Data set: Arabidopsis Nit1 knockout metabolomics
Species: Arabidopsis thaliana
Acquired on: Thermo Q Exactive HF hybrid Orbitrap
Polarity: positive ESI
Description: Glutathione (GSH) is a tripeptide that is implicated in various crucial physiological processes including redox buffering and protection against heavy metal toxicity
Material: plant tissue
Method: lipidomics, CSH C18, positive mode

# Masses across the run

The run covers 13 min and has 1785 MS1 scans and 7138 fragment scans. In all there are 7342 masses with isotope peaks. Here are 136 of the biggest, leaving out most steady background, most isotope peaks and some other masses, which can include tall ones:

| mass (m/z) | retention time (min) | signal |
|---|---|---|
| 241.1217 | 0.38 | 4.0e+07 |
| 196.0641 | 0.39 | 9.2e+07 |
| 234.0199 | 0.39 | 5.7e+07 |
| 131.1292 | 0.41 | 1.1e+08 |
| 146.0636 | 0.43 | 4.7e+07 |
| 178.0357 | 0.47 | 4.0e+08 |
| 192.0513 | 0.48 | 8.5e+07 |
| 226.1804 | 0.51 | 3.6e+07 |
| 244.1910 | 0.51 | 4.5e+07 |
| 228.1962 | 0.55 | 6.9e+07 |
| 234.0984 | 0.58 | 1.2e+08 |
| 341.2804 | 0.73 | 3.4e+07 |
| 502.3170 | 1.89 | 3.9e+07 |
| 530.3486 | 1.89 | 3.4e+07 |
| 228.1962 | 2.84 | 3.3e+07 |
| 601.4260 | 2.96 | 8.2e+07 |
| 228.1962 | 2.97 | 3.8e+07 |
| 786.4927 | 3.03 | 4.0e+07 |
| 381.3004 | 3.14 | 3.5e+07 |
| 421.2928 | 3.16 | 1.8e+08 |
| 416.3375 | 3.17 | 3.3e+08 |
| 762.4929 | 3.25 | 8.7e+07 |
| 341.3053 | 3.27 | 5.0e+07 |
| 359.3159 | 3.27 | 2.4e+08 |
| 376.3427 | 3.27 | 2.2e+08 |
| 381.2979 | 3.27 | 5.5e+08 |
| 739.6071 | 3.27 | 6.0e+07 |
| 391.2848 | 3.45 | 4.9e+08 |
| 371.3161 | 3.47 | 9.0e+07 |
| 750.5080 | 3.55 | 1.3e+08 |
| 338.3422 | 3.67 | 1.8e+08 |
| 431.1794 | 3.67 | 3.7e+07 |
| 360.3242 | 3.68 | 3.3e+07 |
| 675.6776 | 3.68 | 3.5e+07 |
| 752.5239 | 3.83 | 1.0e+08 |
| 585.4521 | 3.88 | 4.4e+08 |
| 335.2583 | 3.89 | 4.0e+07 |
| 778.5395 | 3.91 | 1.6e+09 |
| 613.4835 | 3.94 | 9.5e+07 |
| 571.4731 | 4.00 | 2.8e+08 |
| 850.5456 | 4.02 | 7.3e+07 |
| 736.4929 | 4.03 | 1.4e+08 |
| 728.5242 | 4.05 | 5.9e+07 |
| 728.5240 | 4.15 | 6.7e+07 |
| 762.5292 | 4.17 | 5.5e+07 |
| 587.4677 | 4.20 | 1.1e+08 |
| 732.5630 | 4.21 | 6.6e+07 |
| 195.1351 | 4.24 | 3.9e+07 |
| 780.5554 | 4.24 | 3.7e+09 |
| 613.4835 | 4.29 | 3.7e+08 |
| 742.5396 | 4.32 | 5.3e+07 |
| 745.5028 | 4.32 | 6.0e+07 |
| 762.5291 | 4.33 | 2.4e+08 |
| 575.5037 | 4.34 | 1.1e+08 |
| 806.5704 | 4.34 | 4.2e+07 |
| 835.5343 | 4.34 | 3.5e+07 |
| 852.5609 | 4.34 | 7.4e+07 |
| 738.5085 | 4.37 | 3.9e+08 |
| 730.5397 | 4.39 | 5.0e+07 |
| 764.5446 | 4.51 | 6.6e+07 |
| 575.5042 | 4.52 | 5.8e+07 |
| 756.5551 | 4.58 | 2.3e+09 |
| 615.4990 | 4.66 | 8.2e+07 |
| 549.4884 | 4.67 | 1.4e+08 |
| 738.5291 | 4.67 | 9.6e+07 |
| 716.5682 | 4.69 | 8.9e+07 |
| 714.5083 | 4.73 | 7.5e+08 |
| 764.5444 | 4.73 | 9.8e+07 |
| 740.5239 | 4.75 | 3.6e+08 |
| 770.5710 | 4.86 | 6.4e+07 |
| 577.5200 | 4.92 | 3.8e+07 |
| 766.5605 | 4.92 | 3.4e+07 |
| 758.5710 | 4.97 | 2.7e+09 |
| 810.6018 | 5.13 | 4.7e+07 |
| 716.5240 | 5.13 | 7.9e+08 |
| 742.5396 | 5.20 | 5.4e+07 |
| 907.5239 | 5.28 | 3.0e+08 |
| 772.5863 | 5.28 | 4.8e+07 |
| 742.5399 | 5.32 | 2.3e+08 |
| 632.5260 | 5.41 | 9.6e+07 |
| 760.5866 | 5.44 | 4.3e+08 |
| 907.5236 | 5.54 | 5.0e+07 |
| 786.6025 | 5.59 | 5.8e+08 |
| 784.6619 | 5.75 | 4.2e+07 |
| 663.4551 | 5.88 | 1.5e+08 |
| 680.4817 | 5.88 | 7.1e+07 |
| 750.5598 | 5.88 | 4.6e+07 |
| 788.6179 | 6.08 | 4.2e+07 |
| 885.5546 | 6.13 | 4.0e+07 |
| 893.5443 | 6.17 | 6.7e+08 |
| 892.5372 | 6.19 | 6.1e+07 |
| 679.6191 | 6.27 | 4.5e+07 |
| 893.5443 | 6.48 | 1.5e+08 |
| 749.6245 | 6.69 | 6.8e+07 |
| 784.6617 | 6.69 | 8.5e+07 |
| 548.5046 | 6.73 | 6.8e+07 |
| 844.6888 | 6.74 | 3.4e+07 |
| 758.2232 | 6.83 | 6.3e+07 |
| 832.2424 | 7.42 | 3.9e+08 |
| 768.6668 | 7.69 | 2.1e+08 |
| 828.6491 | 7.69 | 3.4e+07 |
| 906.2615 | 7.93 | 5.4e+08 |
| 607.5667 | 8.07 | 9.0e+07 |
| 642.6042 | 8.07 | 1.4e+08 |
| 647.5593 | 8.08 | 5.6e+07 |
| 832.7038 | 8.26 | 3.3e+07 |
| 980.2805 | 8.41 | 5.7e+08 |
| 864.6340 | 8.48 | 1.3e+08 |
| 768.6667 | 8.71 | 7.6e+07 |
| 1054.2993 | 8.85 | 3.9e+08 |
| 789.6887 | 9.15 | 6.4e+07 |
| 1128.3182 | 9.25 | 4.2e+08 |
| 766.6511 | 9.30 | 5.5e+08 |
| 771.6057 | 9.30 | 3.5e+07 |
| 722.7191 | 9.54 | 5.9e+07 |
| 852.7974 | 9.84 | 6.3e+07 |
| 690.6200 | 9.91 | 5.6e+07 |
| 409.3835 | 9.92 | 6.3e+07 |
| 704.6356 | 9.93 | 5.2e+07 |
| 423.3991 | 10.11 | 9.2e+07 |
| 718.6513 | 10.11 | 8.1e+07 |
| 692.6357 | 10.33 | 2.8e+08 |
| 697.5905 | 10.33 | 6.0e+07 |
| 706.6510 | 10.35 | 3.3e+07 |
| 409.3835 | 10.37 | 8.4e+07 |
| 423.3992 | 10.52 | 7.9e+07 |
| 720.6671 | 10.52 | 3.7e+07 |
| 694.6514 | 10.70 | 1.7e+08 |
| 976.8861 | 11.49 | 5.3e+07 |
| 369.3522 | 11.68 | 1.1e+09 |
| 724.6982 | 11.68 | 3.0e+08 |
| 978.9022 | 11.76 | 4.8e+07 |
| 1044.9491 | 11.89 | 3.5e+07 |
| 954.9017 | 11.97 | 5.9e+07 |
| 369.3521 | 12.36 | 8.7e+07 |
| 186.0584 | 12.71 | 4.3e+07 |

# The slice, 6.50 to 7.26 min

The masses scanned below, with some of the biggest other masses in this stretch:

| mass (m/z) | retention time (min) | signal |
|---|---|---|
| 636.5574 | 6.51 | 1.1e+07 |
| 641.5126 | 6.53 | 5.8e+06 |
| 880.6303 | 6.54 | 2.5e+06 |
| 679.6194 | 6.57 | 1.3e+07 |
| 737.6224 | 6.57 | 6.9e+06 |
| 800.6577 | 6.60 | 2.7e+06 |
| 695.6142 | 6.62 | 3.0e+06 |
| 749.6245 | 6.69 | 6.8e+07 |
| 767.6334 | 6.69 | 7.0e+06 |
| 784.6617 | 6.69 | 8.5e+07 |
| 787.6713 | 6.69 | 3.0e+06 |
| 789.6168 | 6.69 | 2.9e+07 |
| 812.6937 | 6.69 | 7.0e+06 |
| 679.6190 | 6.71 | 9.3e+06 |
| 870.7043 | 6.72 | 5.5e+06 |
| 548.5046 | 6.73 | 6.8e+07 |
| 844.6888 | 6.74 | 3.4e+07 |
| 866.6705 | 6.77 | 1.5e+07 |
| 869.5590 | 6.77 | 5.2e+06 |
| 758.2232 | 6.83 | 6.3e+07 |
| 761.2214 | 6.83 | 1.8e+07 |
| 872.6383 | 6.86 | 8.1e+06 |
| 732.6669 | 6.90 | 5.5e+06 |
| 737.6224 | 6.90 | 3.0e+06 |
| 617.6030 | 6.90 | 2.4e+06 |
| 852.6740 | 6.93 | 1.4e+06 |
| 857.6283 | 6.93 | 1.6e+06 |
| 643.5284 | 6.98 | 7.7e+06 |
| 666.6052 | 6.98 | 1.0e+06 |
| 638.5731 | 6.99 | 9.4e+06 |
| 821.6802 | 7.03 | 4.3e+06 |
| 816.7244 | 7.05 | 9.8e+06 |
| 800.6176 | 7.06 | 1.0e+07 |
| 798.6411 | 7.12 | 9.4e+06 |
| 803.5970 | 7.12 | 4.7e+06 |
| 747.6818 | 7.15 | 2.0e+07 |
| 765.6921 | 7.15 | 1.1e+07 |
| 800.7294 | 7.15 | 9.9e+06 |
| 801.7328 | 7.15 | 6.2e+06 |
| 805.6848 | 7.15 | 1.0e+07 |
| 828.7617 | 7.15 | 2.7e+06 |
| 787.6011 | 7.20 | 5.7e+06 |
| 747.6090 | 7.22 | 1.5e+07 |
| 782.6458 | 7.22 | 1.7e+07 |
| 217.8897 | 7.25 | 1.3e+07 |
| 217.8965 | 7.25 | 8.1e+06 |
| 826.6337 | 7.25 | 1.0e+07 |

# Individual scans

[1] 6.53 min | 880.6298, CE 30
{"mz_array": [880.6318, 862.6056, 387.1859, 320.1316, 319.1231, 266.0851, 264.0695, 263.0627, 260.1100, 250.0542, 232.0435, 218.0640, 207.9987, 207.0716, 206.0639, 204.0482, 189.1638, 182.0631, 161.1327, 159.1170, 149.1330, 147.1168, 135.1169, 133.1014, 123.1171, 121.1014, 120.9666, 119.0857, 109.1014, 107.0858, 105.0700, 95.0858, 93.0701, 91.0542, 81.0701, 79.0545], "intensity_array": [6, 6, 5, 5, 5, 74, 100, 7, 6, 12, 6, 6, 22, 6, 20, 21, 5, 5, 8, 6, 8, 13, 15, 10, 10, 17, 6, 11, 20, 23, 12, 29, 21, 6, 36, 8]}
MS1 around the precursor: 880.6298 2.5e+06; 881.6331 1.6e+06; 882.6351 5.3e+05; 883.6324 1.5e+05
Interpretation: Fragments with one fitting formula: 161.1327 C12H17+, 159.1170 C12H15+, 149.1330 C11H17+, 147.1168 C11H15+, 135.1169 C10H15+, 133.1014 C10H13+, 123.1171 C9H15+, 119.0857 C9H11+, 109.1014 C8H13+, 107.0858 C8H11+, 105.0700 C8H9+, 95.0858 C7H11+, 93.0701 C7H9+, 91.0542 C7H7+, 81.0701 C6H9+, 79.0545 C6H7+.

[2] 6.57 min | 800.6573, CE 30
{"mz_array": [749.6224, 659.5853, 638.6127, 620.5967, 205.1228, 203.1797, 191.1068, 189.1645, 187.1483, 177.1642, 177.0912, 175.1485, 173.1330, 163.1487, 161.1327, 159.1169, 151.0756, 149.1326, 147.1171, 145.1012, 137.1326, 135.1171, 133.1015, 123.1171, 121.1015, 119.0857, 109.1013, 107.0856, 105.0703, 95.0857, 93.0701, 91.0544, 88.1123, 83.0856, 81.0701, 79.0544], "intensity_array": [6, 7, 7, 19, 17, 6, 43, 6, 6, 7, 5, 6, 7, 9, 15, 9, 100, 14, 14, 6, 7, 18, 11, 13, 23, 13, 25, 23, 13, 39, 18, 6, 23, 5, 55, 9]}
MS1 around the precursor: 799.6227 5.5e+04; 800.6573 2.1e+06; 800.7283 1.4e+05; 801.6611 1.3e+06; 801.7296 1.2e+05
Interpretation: Fragments with one fitting formula: 173.1330 C13H17+, 163.1487 C12H19+, 161.1327 C12H17+, 159.1169 C12H15+, 151.0756 C9H11O2+, 149.1326 C11H17+, 147.1171 C11H15+, 145.1012 C11H13+, 137.1326 C10H17+, 135.1171 C10H15+, 133.1015 C10H13+, 123.1171 C9H15+, 119.0857 C9H11+, 109.1013 C8H13+, 107.0856 C8H11+, 105.0703 C8H9+, 95.0857 C7H11+, 93.0701 C7H9+, 91.0544 C7H7+, 88.1123 C5H14N+, 83.0856 C6H11+, 81.0701 C6H9+, 79.0544 C6H7+.

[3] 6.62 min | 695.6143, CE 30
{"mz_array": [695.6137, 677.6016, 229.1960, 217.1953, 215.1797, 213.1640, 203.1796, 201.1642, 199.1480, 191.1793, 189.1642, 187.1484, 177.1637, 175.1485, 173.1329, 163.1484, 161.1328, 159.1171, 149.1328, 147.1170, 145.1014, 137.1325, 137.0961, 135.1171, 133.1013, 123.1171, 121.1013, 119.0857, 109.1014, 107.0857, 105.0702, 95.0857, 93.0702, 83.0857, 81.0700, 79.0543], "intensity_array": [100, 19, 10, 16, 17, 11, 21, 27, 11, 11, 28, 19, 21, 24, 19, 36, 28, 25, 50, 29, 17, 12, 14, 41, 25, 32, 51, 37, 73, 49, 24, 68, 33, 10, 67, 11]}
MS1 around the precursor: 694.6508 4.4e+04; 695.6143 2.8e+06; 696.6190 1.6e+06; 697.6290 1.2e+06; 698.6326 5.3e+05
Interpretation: Ranked ion formulas (unconfirmed): C50H79O+, score 0.74. If right, neutral C50H78O, [M+H]+. If C50H79O+: fragment formulas: 677.6016 C50H77+, 229.1960 C17H25+, 217.1953 C16H25+, 215.1797 C16H23+, 213.1640 C16H21+, 203.1796 C15H23+, 201.1642 C15H21+, 199.1480 C15H19+, 191.1793 C14H23+, 189.1642 C14H21+, 187.1484 C14H19+, 177.1637 C13H21+, 175.1485 C13H19+, 173.1329 C13H17+, 163.1484 C12H19+, 161.1328 C12H17+, 159.1171 C12H15+, 149.1328 C11H17+, 147.1170 C11H15+, 145.1014 C11H13+, 137.1325 C10H17+, 137.0961 C9H13O+, 135.1171 C10H15+, 133.1013 C10H13+, 123.1171 C9H15+, 119.0857 C9H11+, 109.1014 C8H13+, 107.0857 C8H11+, 105.0702 C8H9+, 95.0857 C7H11+, 93.0702 C7H9+, 83.0857 C6H11+, 81.0700 C6H9+, 79.0543 C6H7+.

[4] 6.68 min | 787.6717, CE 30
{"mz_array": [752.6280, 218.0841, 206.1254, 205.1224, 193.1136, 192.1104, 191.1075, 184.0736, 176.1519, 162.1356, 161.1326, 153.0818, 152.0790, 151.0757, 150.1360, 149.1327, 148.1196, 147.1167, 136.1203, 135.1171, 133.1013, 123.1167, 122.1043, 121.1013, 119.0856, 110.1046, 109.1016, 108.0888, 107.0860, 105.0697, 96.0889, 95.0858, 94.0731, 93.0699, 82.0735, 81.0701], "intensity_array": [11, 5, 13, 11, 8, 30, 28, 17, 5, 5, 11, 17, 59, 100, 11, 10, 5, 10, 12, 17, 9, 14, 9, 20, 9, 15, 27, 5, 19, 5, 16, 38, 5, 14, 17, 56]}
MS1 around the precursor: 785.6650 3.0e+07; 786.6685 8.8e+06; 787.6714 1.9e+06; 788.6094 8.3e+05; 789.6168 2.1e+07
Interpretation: Fragments with one fitting formula: 161.1326 C12H17+, 151.0757 C9H11O2+, 149.1327 C11H17+, 147.1167 C11H15+, 135.1171 C10H15+, 133.1013 C10H13+, 123.1167 C9H15+, 119.0856 C9H11+, 109.1016 C8H13+, 107.0860 C8H11+, 105.0697 C8H9+, 95.0858 C7H11+, 93.0699 C7H9+, 81.0701 C6H9+.

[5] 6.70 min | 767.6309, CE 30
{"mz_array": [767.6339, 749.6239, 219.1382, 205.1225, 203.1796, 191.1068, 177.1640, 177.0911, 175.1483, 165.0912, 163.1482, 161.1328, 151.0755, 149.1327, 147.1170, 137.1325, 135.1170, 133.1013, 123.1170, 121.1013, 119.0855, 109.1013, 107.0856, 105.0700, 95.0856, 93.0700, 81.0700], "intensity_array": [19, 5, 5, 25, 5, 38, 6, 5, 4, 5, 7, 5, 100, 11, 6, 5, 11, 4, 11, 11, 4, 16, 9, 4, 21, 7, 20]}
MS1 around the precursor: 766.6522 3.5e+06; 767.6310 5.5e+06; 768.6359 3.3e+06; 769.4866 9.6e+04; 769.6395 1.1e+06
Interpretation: Fragments with one fitting formula: 163.1482 C12H19+, 161.1328 C12H17+, 151.0755 C9H11O2+, 149.1327 C11H17+, 147.1170 C11H15+, 135.1170 C10H15+, 123.1170 C9H15+, 109.1013 C8H13+, 107.0856 C8H11+, 95.0856 C7H11+, 93.0700 C7H9+, 81.0700 C6H9+.

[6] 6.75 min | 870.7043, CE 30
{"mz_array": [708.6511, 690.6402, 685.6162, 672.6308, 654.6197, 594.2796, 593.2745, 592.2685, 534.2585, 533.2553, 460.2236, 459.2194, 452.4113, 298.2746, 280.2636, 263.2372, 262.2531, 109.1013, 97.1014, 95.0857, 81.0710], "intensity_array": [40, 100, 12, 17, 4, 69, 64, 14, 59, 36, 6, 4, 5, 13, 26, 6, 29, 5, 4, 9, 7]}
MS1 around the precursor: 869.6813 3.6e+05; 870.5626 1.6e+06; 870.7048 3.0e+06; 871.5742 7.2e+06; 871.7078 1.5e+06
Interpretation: Tentatively the lipid HexCer 44:2;O4 (C50H95NO10, [M+H]+).

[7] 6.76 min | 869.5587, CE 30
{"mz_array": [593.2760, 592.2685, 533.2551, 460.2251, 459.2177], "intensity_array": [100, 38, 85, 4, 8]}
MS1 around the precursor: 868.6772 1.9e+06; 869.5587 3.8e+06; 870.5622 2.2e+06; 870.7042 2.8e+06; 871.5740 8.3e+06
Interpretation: Best ion formula, uncertain: C55H73N4O5+.
Candidates for C55H72N4O5 [M+H]+, with the chance of each: C=Cc1c(C)c2cc3nc(c4c5[nH]c(cc6nc(cc1[nH]2)C(C)=C6CC)c(C)c5C(=O)C4C(=O)OC)C(CCC(=O)OCC=C(C)CCC=C(C)CCCC(C)CCCC(C)C)C3C (in silico), p=13%; something else, p=87%
Peak assignments: 533.2551: C33H33N4O3+; 592.2685: C35H36N4O5+•; 593.2760: C35H37N4O5+

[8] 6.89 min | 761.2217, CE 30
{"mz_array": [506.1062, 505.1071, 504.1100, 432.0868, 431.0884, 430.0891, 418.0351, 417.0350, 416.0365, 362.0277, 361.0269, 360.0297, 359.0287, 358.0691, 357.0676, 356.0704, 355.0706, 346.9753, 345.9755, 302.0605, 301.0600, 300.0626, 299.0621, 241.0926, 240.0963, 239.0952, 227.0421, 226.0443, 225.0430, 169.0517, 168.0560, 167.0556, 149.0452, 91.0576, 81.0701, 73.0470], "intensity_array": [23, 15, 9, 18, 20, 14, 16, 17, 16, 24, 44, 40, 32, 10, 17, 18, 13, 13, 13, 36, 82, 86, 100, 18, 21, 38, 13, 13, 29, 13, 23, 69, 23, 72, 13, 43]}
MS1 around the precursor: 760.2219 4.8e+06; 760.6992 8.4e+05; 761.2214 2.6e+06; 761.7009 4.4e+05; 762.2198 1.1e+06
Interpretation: Fragments with one fitting formula: 81.0701 C6H9+.

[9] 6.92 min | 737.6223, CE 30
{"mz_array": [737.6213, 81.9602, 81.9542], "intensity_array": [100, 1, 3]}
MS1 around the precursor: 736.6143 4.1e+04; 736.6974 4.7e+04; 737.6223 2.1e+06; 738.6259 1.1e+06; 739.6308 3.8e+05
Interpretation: Best ion formula, uncertain: C50H82NaO2+. This ion alone may not settle the call.

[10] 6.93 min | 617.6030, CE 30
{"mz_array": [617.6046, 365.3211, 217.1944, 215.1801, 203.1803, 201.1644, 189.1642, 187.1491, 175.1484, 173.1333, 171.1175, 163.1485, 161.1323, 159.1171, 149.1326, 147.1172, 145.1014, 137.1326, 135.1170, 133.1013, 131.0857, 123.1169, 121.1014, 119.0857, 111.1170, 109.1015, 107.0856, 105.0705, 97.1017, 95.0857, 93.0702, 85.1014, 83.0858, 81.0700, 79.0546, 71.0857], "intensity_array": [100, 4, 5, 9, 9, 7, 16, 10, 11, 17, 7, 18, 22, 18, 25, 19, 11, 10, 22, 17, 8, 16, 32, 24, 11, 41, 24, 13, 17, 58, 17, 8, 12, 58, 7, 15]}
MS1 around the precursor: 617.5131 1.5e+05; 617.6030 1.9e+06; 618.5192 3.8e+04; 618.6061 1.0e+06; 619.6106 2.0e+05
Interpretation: Ranked ion formulas (unconfirmed): C45H77+, score 0.85. If right, neutral C45H76, [M+H]+. If C45H77+: fragments: 365.3211 C27H41+, 215.1801 C16H23+, 203.1803 C15H23+, 201.1644 C15H21+, 189.1642 C14H21+, 187.1491 C14H19+, 175.1484 C13H19+, 173.1333 C13H17+, 171.1175 C13H15+, 163.1485 C12H19+, 161.1323 C12H17+, 159.1171 C12H15+, 149.1326 C11H17+, 147.1172 C11H15+, 145.1014 C11H13+, 137.1326 C10H17+, 135.1170 C10H15+, 133.1013 C10H13+, 131.0857 C10H11+, 123.1169 C9H15+, 119.0857 C9H11+, 111.1170 C8H15+, 109.1015 C8H13+, 107.0856 C8H11+, 105.0705 C8H9+, 97.1017 C7H13+, 95.0857 C7H11+, 93.0702 C7H9+, 85.1014 C6H13+, 83.0858 C6H11+, 81.0700 C6H9+, 79.0546 C6H7+, 71.0857 C5H11+.

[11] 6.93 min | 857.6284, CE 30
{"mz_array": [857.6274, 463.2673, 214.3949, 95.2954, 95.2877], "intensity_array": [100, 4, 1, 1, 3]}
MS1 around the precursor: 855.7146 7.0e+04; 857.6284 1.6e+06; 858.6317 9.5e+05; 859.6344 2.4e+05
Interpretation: Best ion formula, uncertain: C53H86NaO7+. This ion alone may not settle the call.

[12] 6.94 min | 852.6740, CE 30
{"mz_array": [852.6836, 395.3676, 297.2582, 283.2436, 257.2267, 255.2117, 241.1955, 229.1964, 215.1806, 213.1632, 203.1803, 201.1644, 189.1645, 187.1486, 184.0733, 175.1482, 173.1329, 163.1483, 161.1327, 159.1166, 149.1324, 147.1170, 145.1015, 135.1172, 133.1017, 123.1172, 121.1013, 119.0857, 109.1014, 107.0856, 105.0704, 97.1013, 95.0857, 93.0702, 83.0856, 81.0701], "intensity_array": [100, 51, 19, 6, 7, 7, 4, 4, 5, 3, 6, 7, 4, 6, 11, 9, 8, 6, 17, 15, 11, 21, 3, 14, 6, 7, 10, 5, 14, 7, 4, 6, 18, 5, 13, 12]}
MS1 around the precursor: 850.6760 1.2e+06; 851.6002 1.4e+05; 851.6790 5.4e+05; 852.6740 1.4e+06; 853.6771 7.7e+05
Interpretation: Fragments with one fitting formula: 173.1329 C13H17+, 163.1483 C12H19+, 161.1327 C12H17+, 159.1166 C12H15+, 149.1324 C11H17+, 147.1170 C11H15+, 135.1172 C10H15+, 133.1017 C10H13+, 123.1172 C9H15+, 119.0857 C9H11+, 109.1014 C8H13+, 107.0856 C8H11+, 105.0704 C8H9+, 97.1013 C7H13+, 95.0857 C7H11+, 93.0702 C7H9+, 83.0856 C6H11+, 81.0701 C6H9+. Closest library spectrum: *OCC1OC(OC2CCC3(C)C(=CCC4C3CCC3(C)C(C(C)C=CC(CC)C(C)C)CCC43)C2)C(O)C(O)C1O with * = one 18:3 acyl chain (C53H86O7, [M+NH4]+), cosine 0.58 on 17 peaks; too weak to name it.

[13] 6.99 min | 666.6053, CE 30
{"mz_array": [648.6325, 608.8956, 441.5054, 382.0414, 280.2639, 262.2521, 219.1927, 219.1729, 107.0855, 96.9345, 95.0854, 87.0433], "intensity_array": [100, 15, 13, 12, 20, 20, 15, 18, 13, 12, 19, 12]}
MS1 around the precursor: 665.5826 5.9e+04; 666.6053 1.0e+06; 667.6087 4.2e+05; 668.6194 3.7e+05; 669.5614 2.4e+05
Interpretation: Fragments with one fitting formula: 107.0855 C8H11+, 95.0854 C7H11+.

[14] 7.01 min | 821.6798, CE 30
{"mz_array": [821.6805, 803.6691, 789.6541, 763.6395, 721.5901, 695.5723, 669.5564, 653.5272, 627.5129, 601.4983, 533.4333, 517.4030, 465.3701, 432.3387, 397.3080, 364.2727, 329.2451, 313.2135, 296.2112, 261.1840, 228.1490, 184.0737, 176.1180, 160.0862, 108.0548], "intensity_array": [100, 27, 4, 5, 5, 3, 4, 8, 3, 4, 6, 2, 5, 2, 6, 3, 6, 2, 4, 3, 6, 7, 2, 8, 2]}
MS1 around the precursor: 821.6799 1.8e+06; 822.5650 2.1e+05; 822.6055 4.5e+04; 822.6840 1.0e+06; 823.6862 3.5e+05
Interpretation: Losses from the precursor: H2O to 803.6691, CH4O to 789.6541.

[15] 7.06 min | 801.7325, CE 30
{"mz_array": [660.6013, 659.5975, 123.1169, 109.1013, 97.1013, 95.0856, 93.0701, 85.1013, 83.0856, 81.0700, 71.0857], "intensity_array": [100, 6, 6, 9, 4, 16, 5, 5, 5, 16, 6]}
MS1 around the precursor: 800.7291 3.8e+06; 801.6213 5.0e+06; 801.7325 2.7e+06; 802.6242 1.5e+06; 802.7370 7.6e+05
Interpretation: Fragments with one fitting formula: 123.1169 C9H15+, 109.1013 C8H13+, 95.0856 C7H11+, 85.1013 C6H13+, 83.0856 C6H11+, 81.0700 C6H9+, 71.0857 C5H11+. The spectrum may be mixed.

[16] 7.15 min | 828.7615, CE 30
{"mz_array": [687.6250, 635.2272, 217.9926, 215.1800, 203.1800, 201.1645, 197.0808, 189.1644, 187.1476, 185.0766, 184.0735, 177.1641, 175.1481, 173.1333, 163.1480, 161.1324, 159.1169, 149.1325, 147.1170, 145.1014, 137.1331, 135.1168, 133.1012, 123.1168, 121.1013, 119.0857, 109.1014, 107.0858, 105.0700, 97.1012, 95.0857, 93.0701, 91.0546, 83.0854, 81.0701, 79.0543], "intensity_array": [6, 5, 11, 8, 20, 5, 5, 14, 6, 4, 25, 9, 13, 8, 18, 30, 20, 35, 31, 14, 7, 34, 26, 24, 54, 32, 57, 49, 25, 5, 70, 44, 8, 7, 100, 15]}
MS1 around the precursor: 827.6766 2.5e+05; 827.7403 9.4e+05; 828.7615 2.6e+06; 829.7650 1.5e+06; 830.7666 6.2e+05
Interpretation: Fragments with one fitting formula: 163.1480 C12H19+, 161.1324 C12H17+, 159.1169 C12H15+, 149.1325 C11H17+, 147.1170 C11H15+, 145.1014 C11H13+, 137.1331 C10H17+, 135.1168 C10H15+, 133.1012 C10H13+, 123.1168 C9H15+, 119.0857 C9H11+, 109.1014 C8H13+, 107.0858 C8H11+, 105.0700 C8H9+, 97.1012 C7H13+, 95.0857 C7H11+, 93.0701 C7H9+, 91.0546 C7H7+, 83.0854 C6H11+, 81.0701 C6H9+, 79.0543 C6H7+.

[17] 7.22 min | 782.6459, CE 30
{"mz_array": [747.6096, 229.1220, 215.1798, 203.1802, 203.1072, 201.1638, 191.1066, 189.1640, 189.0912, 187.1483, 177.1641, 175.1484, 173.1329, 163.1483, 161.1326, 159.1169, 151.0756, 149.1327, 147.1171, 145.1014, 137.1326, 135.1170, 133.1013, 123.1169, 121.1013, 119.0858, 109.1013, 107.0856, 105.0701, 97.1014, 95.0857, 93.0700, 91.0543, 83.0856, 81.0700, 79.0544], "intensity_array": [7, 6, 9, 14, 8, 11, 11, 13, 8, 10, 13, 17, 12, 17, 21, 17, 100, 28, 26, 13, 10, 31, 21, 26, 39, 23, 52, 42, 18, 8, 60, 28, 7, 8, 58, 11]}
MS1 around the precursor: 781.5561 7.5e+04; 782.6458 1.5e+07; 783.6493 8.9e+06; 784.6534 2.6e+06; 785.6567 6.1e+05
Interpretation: Best ion formula, uncertain: C53H84NO3+.
Candidates for C53H80O3 [M+NH4]+, with the chance of each: CC(C)=CCCC(C)=CCCC(C)=CCCC(C)=CCCC(C)=CCCC(C)=CCCC(C)=CCCC(C)=CC(O)CC(C)=CCC1=CC(=O)C(C)=C(C)C1=O, p=14%; something else, p=86%
Peak assignments: 79.0544: C6H7+; 81.0700: C6H9+; 83.0856: C6H11+; 91.0543: C7H7+; 93.0700: C7H9+; 95.0857: C7H11+; 97.1014: C7H13+; 105.0701: C8H9+; 107.0856: C8H11+; 109.1013: C8H13+; 119.0858: C9H11+; 123.1169: C9H15+; 133.1013: C10H13+; 135.1170: C10H15+; 137.1326: C10H17+; 145.1014: C11H13+; 147.1171: C11H15+; 149.1327: C11H17+; 151.0756: C9H11O2+; 159.1169: C12H15+; 161.1326: C12H17+; 163.1483: C12H19+; 173.1329: C13H17+; 175.1484: C13H19+; 177.1641: C13H21+; 187.1483: C14H19+; 189.0912: C12H13O2+; 189.1640: C14H21+; 191.1066: C12H15O2+; 201.1638: C15H21+; 203.1072: C13H15O2+; 203.1802: C15H23+; 215.1798: C16H23+; 229.1220: C15H17O2+; 747.6096: C53H79O2+ (H2O + NH3 lost)

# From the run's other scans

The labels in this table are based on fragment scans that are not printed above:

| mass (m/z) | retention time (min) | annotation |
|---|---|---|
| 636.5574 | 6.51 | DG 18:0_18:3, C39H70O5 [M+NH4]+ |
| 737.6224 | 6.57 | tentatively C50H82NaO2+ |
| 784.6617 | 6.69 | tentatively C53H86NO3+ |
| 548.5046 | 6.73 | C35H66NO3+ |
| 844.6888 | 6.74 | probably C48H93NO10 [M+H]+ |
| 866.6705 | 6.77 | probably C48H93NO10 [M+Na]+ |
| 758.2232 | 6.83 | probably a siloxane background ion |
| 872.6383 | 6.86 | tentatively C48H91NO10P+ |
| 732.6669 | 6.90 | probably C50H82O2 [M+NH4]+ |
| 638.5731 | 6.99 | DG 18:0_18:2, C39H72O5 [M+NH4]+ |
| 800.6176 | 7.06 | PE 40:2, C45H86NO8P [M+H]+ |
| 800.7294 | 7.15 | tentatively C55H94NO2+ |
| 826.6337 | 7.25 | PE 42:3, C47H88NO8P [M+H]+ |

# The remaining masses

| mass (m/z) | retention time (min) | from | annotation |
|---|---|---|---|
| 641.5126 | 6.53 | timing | probably [M+Na]+ of the molecule that gives 636.5574 (DG 18:0_18:3) |
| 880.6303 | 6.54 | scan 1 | not assigned |
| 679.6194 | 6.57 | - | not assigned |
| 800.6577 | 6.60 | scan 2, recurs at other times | not assigned (perhaps background, or a peak's tail) |
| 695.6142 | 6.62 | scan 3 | not assigned |
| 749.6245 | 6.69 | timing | probably [M+H-H2O]+ of the molecule that gives 784.6617 (tentatively C53H82O3) |
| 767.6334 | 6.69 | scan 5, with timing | probably [M+H]+ of the molecule that gives 784.6617 (tentatively C53H82O3) |
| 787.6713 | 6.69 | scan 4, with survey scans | probably an isotope peak of 784.6617 |
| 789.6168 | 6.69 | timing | probably [M+Na]+ of the molecule that gives 784.6617 (tentatively C53H82O3) |
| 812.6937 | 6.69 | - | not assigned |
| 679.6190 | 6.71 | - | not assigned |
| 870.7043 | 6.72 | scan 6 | tentatively HexCer 44:2;O4, C50H95NO10 [M+H]+ |
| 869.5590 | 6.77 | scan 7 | tentatively C55H73N4O5+ |
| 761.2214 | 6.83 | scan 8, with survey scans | probably an isotope peak of 758.2232 |
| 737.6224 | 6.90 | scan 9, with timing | probably [M+Na]+ of the molecule that gives 732.6669 (C50H82O2) |
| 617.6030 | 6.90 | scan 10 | not assigned |
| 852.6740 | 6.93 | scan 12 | not assigned |
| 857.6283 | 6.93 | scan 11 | tentatively C53H86NaO7+ |
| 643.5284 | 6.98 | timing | probably [M+Na]+ of the molecule that gives 638.5731 (DG 18:0_18:2) |
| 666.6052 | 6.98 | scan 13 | not assigned |
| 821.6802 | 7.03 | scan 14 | not assigned |
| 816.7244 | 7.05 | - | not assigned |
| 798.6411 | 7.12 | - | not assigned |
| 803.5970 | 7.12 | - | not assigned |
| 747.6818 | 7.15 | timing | probably [M+H-2H2O]+ of the molecule that gives 800.7294 (tentatively C55H90O2) |
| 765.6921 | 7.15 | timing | probably [M+H-H2O]+ of the molecule that gives 800.7294 (tentatively C55H90O2) |
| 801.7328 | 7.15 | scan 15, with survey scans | probably an isotope peak of 800.7294 |
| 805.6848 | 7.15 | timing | probably [M+Na]+ of the molecule that gives 800.7294 (tentatively C55H90O2) |
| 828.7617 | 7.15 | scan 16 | not assigned |
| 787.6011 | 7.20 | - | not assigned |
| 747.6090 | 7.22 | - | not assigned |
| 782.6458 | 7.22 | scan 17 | tentatively C53H84NO3+ |
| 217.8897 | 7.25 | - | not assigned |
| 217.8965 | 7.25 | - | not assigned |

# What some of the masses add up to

- At 6.51 min, 2 masses probably come from one molecule, DG 18:0_18:3 (C39H70O5): 636.5574 [M+NH4]+ and 641.5126 [M+Na]+.
- At 6.69 min, 4 masses probably come from one molecule, C53H82O3: 784.6617 [M+NH4]+, 767.6334 [M+H]+, 789.6168 [M+Na]+ and 749.6245 [M+H-H2O]+.
- At 6.90 min, 2 masses probably come from one molecule, C50H82O2: 732.6669 [M+NH4]+ and 737.6224 [M+Na]+.
- At 6.99 min, 2 masses probably come from one molecule, DG 18:0_18:2 (C39H72O5): 638.5731 [M+NH4]+ and 643.5284 [M+Na]+.
- At 7.15 min, 4 masses probably come from one molecule, C55H90O2: 800.7294 [M+NH4]+, 805.6848 [M+Na]+, 765.6921 [M+H-H2O]+ and 747.6818 [M+H-2H2O]+.